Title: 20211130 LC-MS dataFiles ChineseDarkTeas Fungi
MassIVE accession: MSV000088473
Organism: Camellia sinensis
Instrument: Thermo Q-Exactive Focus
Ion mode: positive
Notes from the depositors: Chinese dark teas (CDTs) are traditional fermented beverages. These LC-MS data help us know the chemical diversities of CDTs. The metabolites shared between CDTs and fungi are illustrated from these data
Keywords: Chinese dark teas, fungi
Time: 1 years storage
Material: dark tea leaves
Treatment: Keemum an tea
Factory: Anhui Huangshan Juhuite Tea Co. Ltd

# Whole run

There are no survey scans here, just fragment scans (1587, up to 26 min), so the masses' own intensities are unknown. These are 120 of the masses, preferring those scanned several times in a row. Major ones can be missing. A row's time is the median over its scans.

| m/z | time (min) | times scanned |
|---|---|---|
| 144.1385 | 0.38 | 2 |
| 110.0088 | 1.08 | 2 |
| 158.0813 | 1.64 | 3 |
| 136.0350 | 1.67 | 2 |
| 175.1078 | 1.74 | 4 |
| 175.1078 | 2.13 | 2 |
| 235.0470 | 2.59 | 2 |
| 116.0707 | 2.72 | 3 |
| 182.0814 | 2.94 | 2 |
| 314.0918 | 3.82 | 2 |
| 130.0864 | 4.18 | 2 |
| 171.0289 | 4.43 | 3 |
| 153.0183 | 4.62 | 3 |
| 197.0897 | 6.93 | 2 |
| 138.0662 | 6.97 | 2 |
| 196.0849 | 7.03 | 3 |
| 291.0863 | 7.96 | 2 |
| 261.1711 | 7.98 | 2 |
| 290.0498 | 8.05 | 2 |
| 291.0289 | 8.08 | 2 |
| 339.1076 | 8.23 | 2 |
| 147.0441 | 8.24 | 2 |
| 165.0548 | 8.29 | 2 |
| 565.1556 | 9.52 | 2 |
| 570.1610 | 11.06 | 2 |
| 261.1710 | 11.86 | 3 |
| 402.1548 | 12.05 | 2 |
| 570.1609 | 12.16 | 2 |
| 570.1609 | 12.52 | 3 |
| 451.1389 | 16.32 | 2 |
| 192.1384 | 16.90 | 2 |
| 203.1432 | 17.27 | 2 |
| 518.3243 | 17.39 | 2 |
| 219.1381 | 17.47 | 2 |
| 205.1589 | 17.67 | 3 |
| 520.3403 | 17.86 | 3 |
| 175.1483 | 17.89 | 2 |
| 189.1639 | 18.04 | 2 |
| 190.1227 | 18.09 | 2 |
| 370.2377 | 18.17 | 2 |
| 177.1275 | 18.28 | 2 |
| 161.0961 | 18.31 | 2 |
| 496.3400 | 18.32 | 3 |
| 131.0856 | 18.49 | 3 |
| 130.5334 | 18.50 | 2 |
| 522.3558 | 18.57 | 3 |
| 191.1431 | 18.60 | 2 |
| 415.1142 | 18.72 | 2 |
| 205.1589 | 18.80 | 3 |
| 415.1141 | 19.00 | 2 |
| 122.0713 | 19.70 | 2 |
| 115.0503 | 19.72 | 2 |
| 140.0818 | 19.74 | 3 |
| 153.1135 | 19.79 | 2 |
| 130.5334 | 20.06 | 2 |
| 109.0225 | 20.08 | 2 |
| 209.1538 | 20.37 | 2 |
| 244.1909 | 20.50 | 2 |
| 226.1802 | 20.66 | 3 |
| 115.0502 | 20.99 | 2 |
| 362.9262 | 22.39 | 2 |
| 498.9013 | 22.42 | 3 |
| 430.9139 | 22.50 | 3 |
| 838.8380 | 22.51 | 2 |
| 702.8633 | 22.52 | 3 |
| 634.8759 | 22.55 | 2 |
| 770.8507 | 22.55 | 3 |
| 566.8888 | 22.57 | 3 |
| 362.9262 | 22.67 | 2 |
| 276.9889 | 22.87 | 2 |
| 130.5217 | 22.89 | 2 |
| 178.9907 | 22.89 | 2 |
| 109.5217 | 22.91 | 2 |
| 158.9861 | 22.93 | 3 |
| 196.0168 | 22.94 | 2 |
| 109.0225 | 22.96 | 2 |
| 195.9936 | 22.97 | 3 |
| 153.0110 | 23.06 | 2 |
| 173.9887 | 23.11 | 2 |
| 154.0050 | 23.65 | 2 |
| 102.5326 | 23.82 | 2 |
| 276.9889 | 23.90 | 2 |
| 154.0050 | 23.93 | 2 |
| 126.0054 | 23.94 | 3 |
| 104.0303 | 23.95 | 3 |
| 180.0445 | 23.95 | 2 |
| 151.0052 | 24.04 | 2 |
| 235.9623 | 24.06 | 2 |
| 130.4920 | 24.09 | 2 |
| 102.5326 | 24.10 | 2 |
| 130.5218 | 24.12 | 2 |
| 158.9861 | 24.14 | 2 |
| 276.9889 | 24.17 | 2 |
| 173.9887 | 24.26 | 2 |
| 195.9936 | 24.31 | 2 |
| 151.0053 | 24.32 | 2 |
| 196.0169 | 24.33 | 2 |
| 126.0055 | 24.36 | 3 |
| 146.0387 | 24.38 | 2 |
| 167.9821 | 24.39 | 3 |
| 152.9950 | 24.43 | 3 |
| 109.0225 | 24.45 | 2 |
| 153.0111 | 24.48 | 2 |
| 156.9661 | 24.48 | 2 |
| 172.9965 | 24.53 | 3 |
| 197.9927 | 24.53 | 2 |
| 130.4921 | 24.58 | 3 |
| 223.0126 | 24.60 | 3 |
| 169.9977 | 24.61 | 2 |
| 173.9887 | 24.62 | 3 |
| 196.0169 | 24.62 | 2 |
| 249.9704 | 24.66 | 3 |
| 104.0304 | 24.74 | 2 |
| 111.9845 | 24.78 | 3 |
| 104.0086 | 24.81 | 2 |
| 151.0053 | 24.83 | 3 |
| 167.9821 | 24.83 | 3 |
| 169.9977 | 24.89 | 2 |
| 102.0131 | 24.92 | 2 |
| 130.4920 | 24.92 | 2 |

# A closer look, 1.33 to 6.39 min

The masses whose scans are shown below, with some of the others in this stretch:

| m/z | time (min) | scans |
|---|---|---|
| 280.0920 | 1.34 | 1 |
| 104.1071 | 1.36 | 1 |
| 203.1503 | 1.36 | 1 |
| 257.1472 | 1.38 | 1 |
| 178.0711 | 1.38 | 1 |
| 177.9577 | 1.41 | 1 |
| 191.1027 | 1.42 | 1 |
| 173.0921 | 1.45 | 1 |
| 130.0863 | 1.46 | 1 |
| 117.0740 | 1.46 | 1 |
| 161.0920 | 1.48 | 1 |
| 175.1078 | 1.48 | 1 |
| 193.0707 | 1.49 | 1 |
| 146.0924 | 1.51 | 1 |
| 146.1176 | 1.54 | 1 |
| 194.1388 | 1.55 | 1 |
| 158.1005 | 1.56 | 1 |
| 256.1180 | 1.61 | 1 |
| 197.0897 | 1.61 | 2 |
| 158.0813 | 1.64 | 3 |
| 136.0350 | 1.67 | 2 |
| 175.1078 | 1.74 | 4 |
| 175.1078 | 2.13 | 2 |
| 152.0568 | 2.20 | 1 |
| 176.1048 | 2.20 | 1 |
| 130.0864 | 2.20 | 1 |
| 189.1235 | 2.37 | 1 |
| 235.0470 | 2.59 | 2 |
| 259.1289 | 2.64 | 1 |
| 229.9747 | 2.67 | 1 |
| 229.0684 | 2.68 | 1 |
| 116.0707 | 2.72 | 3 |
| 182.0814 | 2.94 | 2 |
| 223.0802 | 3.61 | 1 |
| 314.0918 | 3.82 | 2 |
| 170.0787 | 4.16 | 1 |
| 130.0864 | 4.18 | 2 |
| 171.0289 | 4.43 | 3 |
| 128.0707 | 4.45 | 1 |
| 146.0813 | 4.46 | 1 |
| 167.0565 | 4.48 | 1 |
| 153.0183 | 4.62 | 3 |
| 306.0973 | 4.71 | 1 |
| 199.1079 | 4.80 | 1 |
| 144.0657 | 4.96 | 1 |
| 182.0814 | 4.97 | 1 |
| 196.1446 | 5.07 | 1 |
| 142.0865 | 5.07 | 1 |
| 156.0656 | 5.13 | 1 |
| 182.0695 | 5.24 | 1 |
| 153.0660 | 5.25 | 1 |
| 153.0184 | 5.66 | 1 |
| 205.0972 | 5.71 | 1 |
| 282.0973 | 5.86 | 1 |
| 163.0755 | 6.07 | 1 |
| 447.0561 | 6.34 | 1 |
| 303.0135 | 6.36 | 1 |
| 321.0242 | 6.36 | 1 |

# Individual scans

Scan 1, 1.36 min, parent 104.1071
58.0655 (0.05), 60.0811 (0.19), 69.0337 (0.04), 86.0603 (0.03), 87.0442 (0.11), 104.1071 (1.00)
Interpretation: The ion is C5H14NO+. May be an in-source fragment. Estimated probability 0.99.
Assigned peaks:
- 104.1071: C5H14NO+ (precursor)
- 60.0811: C3H10N+ (C2H4O lost)
- 58.0655: C3H8N+ (C2H6O lost)

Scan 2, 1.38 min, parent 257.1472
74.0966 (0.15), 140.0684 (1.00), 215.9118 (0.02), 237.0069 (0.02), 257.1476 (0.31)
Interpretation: The ion is C10H22N2NaO4+. Estimated probability 0.93.
Assigned peaks:
- 257.1476: C10H22N2NaO4+ (precursor)
- 140.0684: C5H11NNaO2+
- 74.0966: C4H12N+

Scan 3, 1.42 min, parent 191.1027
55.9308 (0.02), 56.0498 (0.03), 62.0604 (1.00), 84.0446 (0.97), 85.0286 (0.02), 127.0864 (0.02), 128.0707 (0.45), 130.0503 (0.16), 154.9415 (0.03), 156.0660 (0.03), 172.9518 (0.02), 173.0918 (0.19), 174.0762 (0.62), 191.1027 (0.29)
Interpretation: Tentatively n5-(2-hydroxyethyl)-l-glutamine, NC(CCC(=O)NCCO)C(=O)O (C7H14N2O4, [M+H]+). Estimated probability 0.65.
Assigned peaks:
- 191.1027: C7H15N2O4+ (precursor)
- 174.0762: C7H12NO4+ (NH3 lost)
- 173.0918: C7H13N2O3+ (H2O lost)
- 130.0503: C5H8NO3+ (C2H7NO lost)
- 128.0707: C6H10NO2+ (CH5NO2 lost)
- 84.0446: C4H6NO+
- 62.0604: C2H8NO+
Candidates for C7H14N2O4 [M+H]+, with the chance of each:
- n5-(2-hydroxyethyl)-l-glutamine, NC(CCC(=O)NCCO)C(=O)O, p=0.65
- 2-amino-5-(2-aminoethoxy)-5-oxopentanoic acid, NCCOC(=O)CCC(N)C(=O)O, p=0.12
- other, p=0.23

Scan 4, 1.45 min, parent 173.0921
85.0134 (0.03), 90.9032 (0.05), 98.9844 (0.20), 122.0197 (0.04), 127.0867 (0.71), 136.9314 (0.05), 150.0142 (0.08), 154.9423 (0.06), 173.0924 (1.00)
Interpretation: Comes out with scan 3, and together they fit one molecule, C7H14N2O4, as [M+H]+ there and [M+H-H2O]+ here. The ion is then C7H13N2O3+.
Assigned peaks:
- 173.0924: C7H13N2O3+ (precursor)
- 127.0867: C6H11N2O+ (CH2O2 lost)

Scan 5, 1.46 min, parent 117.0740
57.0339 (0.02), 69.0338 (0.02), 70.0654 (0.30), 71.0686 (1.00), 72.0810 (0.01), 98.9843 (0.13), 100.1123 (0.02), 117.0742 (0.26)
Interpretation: The ion is C5H10NO2+. The selected precursor is its M+1 isotope peak.

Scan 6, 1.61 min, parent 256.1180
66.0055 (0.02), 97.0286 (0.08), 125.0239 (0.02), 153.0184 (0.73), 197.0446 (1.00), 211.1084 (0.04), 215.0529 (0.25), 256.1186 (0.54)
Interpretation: Likely formula C12H18NO5 ([M]+, ion C12H18NO5+). Estimated probability 0.88.
Assigned peaks:
- 256.1186: C12H18NO5+ (precursor)
- 197.0446: C9H9O5+ (C3H9N lost)
- 153.0184: C7H5O4+
- 97.0286: C5H5O2+
Candidates for C12H18NO5 [M]+, with the chance of each:
- trimethyl-[2-(3,4,5-trihydroxybenzoyl)oxyethyl]azanium, C[N+](C)(C)CCOC(=O)c1cc(O)c(O)c(O)c1 (in silico), p=0.22
- other, p=0.78

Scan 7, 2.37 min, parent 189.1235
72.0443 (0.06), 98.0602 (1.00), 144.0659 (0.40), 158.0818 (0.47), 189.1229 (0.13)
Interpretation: Likely formula C8H16N2O3 ([M+H]+, ion C8H17N2O3+). Estimated probability 0.94.
Assigned peaks:
- 189.1229: C8H17N2O3+ (precursor)
- 158.0818: C7H12NO3+ (CH5N lost)
- 144.0659: C6H10NO3+ (C2H7N lost)
- 98.0602: C5H8NO+ (C3H9NO2 lost)
- 72.0443: C3H6NO+

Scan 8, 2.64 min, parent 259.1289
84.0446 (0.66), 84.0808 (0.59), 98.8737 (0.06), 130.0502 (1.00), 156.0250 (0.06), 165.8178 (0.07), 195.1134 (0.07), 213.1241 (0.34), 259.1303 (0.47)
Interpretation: Likely formula C11H18N2O5 ([M+H]+, ion C11H19N2O5+). Estimated probability 0.94.
Assigned peaks:
- 259.1303: C11H19N2O5+ (precursor)
- 213.1241: C10H17N2O3+ (CH2O2 lost)
- 195.1134: C10H15N2O2+ (CH2O2 + H2O lost)
- 130.0502: C5H8NO3+
- 84.0808: C5H10N+
- 84.0446: C4H6NO+

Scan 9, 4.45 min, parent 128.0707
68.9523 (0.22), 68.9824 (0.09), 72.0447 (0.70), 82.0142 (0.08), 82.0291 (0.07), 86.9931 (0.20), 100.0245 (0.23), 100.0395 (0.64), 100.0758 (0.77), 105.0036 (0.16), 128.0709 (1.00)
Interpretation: The ion is C6H10NO2+. Estimated probability 1.00.
Assigned peaks:
- 128.0709: C6H10NO2+ (precursor)
- 100.0758: C5H10NO+ (CO lost)
- 100.0395: C4H6NO2+ (C2H4 lost)
- 82.0291: C4H4NO+ (C2H6O lost)
- 72.0447: C3H6NO+ (C3H4O lost)

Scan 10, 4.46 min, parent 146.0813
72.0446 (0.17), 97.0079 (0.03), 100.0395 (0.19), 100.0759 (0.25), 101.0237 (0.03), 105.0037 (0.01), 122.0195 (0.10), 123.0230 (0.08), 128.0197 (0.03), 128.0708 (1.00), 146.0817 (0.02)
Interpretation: Likely formula C6H11NO3 ([M+H]+, ion C6H12NO3+). Estimated probability 0.97.
Assigned peaks:
- 146.0817: C6H12NO3+ (precursor)
- 128.0708: C6H10NO2+ (H2O lost)
- 100.0759: C5H10NO+ (CH2O2 lost)
- 100.0395: C4H6NO2+ (C2H6O lost)
- 72.0446: C3H6NO+ (C3H6O2 lost)

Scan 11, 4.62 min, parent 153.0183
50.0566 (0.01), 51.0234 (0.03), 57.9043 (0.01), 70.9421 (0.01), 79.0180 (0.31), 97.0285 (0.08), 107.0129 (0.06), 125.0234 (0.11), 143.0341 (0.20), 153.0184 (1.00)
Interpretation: Gallic acid, O=C(O)c1cc(O)c(O)c(O)c1; C7H6O5, [M+H-H2O]+. No standard was run. Estimated probability 0.98. Likely class: Benzene and substituted derivatives.
Assigned peaks:
- 153.0184: C7H5O4+ (precursor)
- 125.0234: C6H5O3+ (CO lost)
- 97.0285: C5H5O2+ (C2O2 lost)
- 79.0180: C5H3O+ (C2H2O3 lost)
- 51.0234: C4H3+
Candidates for C7H6O5 [M+H-H2O]+, with the chance of each:
- Gallic acid, O=C(O)c1cc(O)c(O)c(O)c1, p=0.98
- other, p=0.02

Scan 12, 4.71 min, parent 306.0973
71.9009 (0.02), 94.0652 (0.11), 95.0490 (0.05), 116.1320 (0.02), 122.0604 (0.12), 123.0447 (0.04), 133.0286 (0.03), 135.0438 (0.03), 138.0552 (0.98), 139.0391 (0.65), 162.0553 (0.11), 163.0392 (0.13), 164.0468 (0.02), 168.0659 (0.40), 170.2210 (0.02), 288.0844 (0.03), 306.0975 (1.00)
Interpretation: Likely formula C15H15NO6 ([M+H]+, ion C15H16NO6+). Estimated probability 0.98.
Assigned peaks:
- 306.0975: C15H16NO6+ (precursor)
- 168.0659: C8H10NO3+
- 163.0392: C9H7O3+
- 162.0553: C9H8NO2+
- 139.0391: C7H7O3+
- 138.0552: C7H8NO2+
- 123.0447: C7H7O2+
- 122.0604: C7H8NO+
- 95.0490: C6H7O+
- 94.0652: C6H8N+
Candidates for C15H15NO6 [M+H]+, with the chance of each:
- Nc1c(O)cc(C2Oc3cc(O)cc(O)c3CC2O)cc1O, p=0.15
- Nc1cc(C2Oc3cc(O)cc(O)c3CC2O)cc(O)c1O (in silico), p=0.04
- other, p=0.81

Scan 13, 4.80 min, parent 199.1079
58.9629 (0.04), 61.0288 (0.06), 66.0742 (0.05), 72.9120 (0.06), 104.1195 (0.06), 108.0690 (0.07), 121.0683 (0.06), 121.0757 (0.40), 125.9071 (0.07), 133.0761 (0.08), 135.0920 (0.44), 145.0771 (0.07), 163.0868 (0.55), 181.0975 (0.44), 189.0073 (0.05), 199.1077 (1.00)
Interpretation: Likely formula C9H14N2O3 ([M+H]+, ion C9H15N2O3+). Estimated probability 0.95.
Assigned peaks:
- 199.1077: C9H15N2O3+ (precursor)
- 181.0975: C9H13N2O2+ (H2O lost)
- 163.0868: C9H11N2O+ (2 H2O lost)
- 145.0771: C9H9N2+ (3 H2O lost)
- 135.0920: C8H11N2+ (CH2O2 + H2O lost)
- 133.0761: C8H9N2+
- 121.0757: C7H9N2+ (C2H6O3 lost)
- 108.0690: C6H8N2+•
- 61.0288: C2H5O2+
Candidates for C9H14N2O3 [M+H]+, with the chance of each:
- 2-Methyl-3-(2',3',4'-trihydroxybutyl)pyrazine, Cc1nccnc1CC(O)C(O)CO, p=0.26
- 4-(6-methylpyrazin-2-yl)butane-1,2,3-triol, Cc1cncc(CC(O)C(O)CO)n1, p=0.22
- other, p=0.52

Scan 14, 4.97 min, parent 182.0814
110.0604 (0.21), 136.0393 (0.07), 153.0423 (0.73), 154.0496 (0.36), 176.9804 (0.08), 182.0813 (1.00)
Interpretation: Likely formula C9H11NO3 ([M+H]+, ion C9H12NO3+). Estimated probability 0.99.
Assigned peaks:
- 182.0813: C9H12NO3+ (precursor)
- 154.0496: C7H8NO3+ (C2H4 lost)
- 153.0423: C7H7NO3+•
- 136.0393: C7H6NO2+ (C2H6O lost)
- 110.0604: C6H8NO+ (C3H4O2 lost)

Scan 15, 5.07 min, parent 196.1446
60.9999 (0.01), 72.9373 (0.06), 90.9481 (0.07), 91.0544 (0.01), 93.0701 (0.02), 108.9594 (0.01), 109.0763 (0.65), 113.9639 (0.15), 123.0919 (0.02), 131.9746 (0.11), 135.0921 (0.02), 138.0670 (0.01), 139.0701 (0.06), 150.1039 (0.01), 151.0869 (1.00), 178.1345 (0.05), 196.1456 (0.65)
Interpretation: The ion is C10H18N3O+. Estimated probability 0.98.
Assigned peaks:
- 196.1456: C10H18N3O+ (precursor)
- 178.1345: C10H16N3+ (H2O lost)
- 151.0869: C8H11N2O+ (C2H7N lost)
- 109.0763: C6H9N2+ (C4H9NO lost)

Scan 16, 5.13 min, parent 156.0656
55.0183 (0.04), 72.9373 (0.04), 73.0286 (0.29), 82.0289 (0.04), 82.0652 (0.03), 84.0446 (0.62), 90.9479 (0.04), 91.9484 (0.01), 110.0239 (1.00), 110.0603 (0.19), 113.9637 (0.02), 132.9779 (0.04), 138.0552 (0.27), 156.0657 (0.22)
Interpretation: Likely formula C7H9NO3 ([M+H]+, ion C7H10NO3+). Estimated probability 0.87.
Assigned peaks:
- 156.0657: C7H10NO3+ (precursor)
- 138.0552: C7H8NO2+ (H2O lost)
- 110.0603: C6H8NO+ (CH2O2 lost)
- 110.0239: C5H4NO2+ (C2H6O lost)
- 84.0446: C4H6NO+ (C3H4O2 lost)
- 82.0289: C4H4NO+ (C3H6O2 lost)
- 73.0286: C3H5O2+ (C4H5NO lost)

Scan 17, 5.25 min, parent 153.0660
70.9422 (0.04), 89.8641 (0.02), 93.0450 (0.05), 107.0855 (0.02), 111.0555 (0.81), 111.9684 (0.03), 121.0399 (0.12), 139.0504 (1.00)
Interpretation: Tentatively methyl 5-aminopyridine-2-carboxylate, COC(=O)c1ccc(N)cn1 (C7H8N2O2, [M+H]+). Estimated probability 0.55.
Assigned peaks:
- 139.0504: C6H7N2O2+ (CH2 lost)
- 121.0399: C6H5N2O+ (CH4O lost)
- 111.0555: C5H7N2O+ (C2H2O lost)
- 93.0450: C5H5N2+ (C2H4O2 lost)
Candidates for C7H8N2O2 [M+H]+, with the chance of each:
- methyl 5-aminopyridine-2-carboxylate, COC(=O)c1ccc(N)cn1, p=0.55
- other, p=0.45

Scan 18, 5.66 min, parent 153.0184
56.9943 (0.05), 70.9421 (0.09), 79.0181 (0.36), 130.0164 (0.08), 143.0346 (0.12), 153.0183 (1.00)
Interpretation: [M+H-H2O]+ of C7H6O5: Gallic acid, O=C(O)c1cc(O)c(O)c(O)c1, or an isomer much like it. Estimated probability 0.93.
Assigned peaks:
- 153.0183: C7H5O4+ (precursor)
- 79.0181: C5H3O+ (C2H2O3 lost)
Candidates for C7H6O5 [M+H-H2O]+, with the chance of each:
- Gallic acid, O=C(O)c1cc(O)c(O)c(O)c1, p=0.46
- other, p=0.54

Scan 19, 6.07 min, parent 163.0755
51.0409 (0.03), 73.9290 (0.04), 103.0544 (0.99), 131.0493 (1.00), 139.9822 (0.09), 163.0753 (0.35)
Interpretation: Likely formula C10H10O2 ([M+H]+, ion C10H11O2+). Estimated probability 0.98.
Assigned peaks:
- 163.0753: C10H11O2+ (precursor)
- 131.0493: C9H7O+ (CH4O lost)
- 103.0544: C8H7+ (C2H4O2 lost)
Candidates for C10H10O2 [M+H]+, with the chance of each:
- Methylcinnamate, COC(=O)C=Cc1ccccc1, p=0.32
- 2-Methoxy-4-allylidene-2,5-cyclohexadiene-1-one, C=CC=C1C=CC(=O)C(OC)=C1, p=0.04
- other, p=0.64

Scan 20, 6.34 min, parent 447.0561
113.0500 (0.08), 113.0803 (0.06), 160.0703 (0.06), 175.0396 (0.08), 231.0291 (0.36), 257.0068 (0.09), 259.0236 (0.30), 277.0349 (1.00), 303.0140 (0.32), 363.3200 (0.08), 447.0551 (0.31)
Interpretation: The ion is C20H15O12+. Estimated probability 0.99. Likely class: Tannins.
Assigned peaks:
- 447.0551: C20H15O12+ (precursor)
- 277.0349: C13H9O7+
- 259.0236: C13H7O6+
- 231.0291: C12H7O5+
- 175.0396: C10H7O3+

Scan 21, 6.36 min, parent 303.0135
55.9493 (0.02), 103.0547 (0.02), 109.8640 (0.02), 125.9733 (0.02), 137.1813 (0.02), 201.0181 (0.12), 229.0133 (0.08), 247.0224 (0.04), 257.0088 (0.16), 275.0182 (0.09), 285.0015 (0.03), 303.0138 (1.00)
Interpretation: Likely formula C14H6O8 ([M+H]+, ion C14H7O8+). Estimated probability 0.95.
Assigned peaks:
- 303.0138: C14H7O8+ (precursor)
- 275.0182: C13H7O7+ (CO lost)

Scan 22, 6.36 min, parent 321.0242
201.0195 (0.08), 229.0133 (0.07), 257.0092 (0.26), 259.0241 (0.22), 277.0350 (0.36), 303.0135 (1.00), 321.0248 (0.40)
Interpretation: The ion is C14H9O9+. Estimated probability 0.99.
Assigned peaks:
- 321.0248: C14H9O9+ (precursor)
- 277.0350: C13H9O7+ (CO2 lost)
- 259.0241: C13H7O6+ (CH2O3 lost)

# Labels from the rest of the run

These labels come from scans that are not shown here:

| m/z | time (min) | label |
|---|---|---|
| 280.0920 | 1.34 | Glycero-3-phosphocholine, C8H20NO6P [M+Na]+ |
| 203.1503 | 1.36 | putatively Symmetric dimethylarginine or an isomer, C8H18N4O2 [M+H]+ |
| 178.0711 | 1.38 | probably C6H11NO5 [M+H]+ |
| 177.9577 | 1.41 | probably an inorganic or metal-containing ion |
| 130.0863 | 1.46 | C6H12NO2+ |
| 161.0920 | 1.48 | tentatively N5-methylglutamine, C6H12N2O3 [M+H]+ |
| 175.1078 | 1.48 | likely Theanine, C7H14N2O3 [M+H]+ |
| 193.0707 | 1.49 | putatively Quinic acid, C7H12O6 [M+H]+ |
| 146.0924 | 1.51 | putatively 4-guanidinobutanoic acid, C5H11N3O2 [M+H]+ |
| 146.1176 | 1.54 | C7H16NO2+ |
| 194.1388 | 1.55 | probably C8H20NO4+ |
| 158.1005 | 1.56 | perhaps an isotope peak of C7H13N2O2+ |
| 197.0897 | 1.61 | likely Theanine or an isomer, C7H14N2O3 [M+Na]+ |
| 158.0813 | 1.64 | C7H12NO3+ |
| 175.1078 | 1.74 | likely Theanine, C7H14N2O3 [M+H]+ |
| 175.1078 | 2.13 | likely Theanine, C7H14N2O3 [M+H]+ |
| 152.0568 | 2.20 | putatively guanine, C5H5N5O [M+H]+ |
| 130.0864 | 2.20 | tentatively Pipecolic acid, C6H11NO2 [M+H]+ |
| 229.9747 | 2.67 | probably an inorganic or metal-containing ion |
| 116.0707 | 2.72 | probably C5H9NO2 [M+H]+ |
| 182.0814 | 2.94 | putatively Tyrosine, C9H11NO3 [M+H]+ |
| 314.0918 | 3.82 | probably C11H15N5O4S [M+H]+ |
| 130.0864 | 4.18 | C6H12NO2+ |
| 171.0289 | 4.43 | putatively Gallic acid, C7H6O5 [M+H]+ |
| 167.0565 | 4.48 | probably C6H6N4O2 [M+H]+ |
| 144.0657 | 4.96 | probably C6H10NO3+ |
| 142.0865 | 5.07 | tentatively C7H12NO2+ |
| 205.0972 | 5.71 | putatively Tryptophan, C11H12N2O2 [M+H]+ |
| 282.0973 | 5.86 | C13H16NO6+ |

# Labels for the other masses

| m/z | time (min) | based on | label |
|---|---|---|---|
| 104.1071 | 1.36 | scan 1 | C5H14NO+ |
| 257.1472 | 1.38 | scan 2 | C10H22N2NaO4+ |
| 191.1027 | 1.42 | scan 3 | tentatively n5-(2-hydroxyethyl)-l-glutamine, C7H14N2O4 [M+H]+ |
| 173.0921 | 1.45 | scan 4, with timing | probably [M+H-H2O]+ of the molecule that gives 191.1027 (tentatively n5-(2-hydroxyethyl)-l-glutamine) |
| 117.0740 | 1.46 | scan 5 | perhaps an isotope peak of C5H10NO2+ |
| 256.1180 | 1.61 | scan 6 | probably C12H18NO5 [M]+ |
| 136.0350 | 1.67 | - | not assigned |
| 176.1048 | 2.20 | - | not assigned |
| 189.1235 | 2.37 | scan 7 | probably C8H16N2O3 [M+H]+ |
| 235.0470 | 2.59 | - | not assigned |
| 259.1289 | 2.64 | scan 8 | probably C11H18N2O5 [M+H]+ |
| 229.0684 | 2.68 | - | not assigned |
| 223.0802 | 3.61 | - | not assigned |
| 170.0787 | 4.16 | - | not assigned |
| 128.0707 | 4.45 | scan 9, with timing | probably [M+H-H2O]+ of the molecule that gives 146.0813 (C6H11NO3) |
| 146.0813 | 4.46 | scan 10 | probably C6H11NO3 [M+H]+ |
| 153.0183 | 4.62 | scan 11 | Gallic acid, C7H6O5 [M+H-H2O]+ |
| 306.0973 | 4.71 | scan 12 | probably C15H15NO6 [M+H]+ |
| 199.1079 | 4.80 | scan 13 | probably C9H14N2O3 [M+H]+ |
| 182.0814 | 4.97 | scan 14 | probably C9H11NO3 [M+H]+ |
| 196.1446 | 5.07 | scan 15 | C10H18N3O+ |
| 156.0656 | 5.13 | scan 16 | probably C7H9NO3 [M+H]+ |
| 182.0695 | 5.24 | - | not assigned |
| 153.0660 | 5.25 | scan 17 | tentatively methyl 5-aminopyridine-2-carboxylate, C7H8N2O2 [M+H]+ |
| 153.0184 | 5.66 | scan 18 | Gallic acid or an isomer, C7H6O5 [M+H-H2O]+ |
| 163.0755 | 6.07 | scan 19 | probably C10H10O2 [M+H]+ |
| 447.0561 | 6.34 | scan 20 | C20H15O12+ |
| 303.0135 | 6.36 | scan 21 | probably C14H6O8 [M+H]+ |
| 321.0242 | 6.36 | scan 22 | C14H9O9+ |

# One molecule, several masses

- At 1.42 min, 2 masses probably come from one molecule, tentatively n5-(2-hydroxyethyl)-l-glutamine (C7H14N2O4): 191.1027 [M+H]+ and 173.0921 [M+H-H2O]+.
- At 4.46 min, 2 masses probably come from one molecule, C6H11NO3: 146.0813 [M+H]+ and 128.0707 [M+H-H2O]+.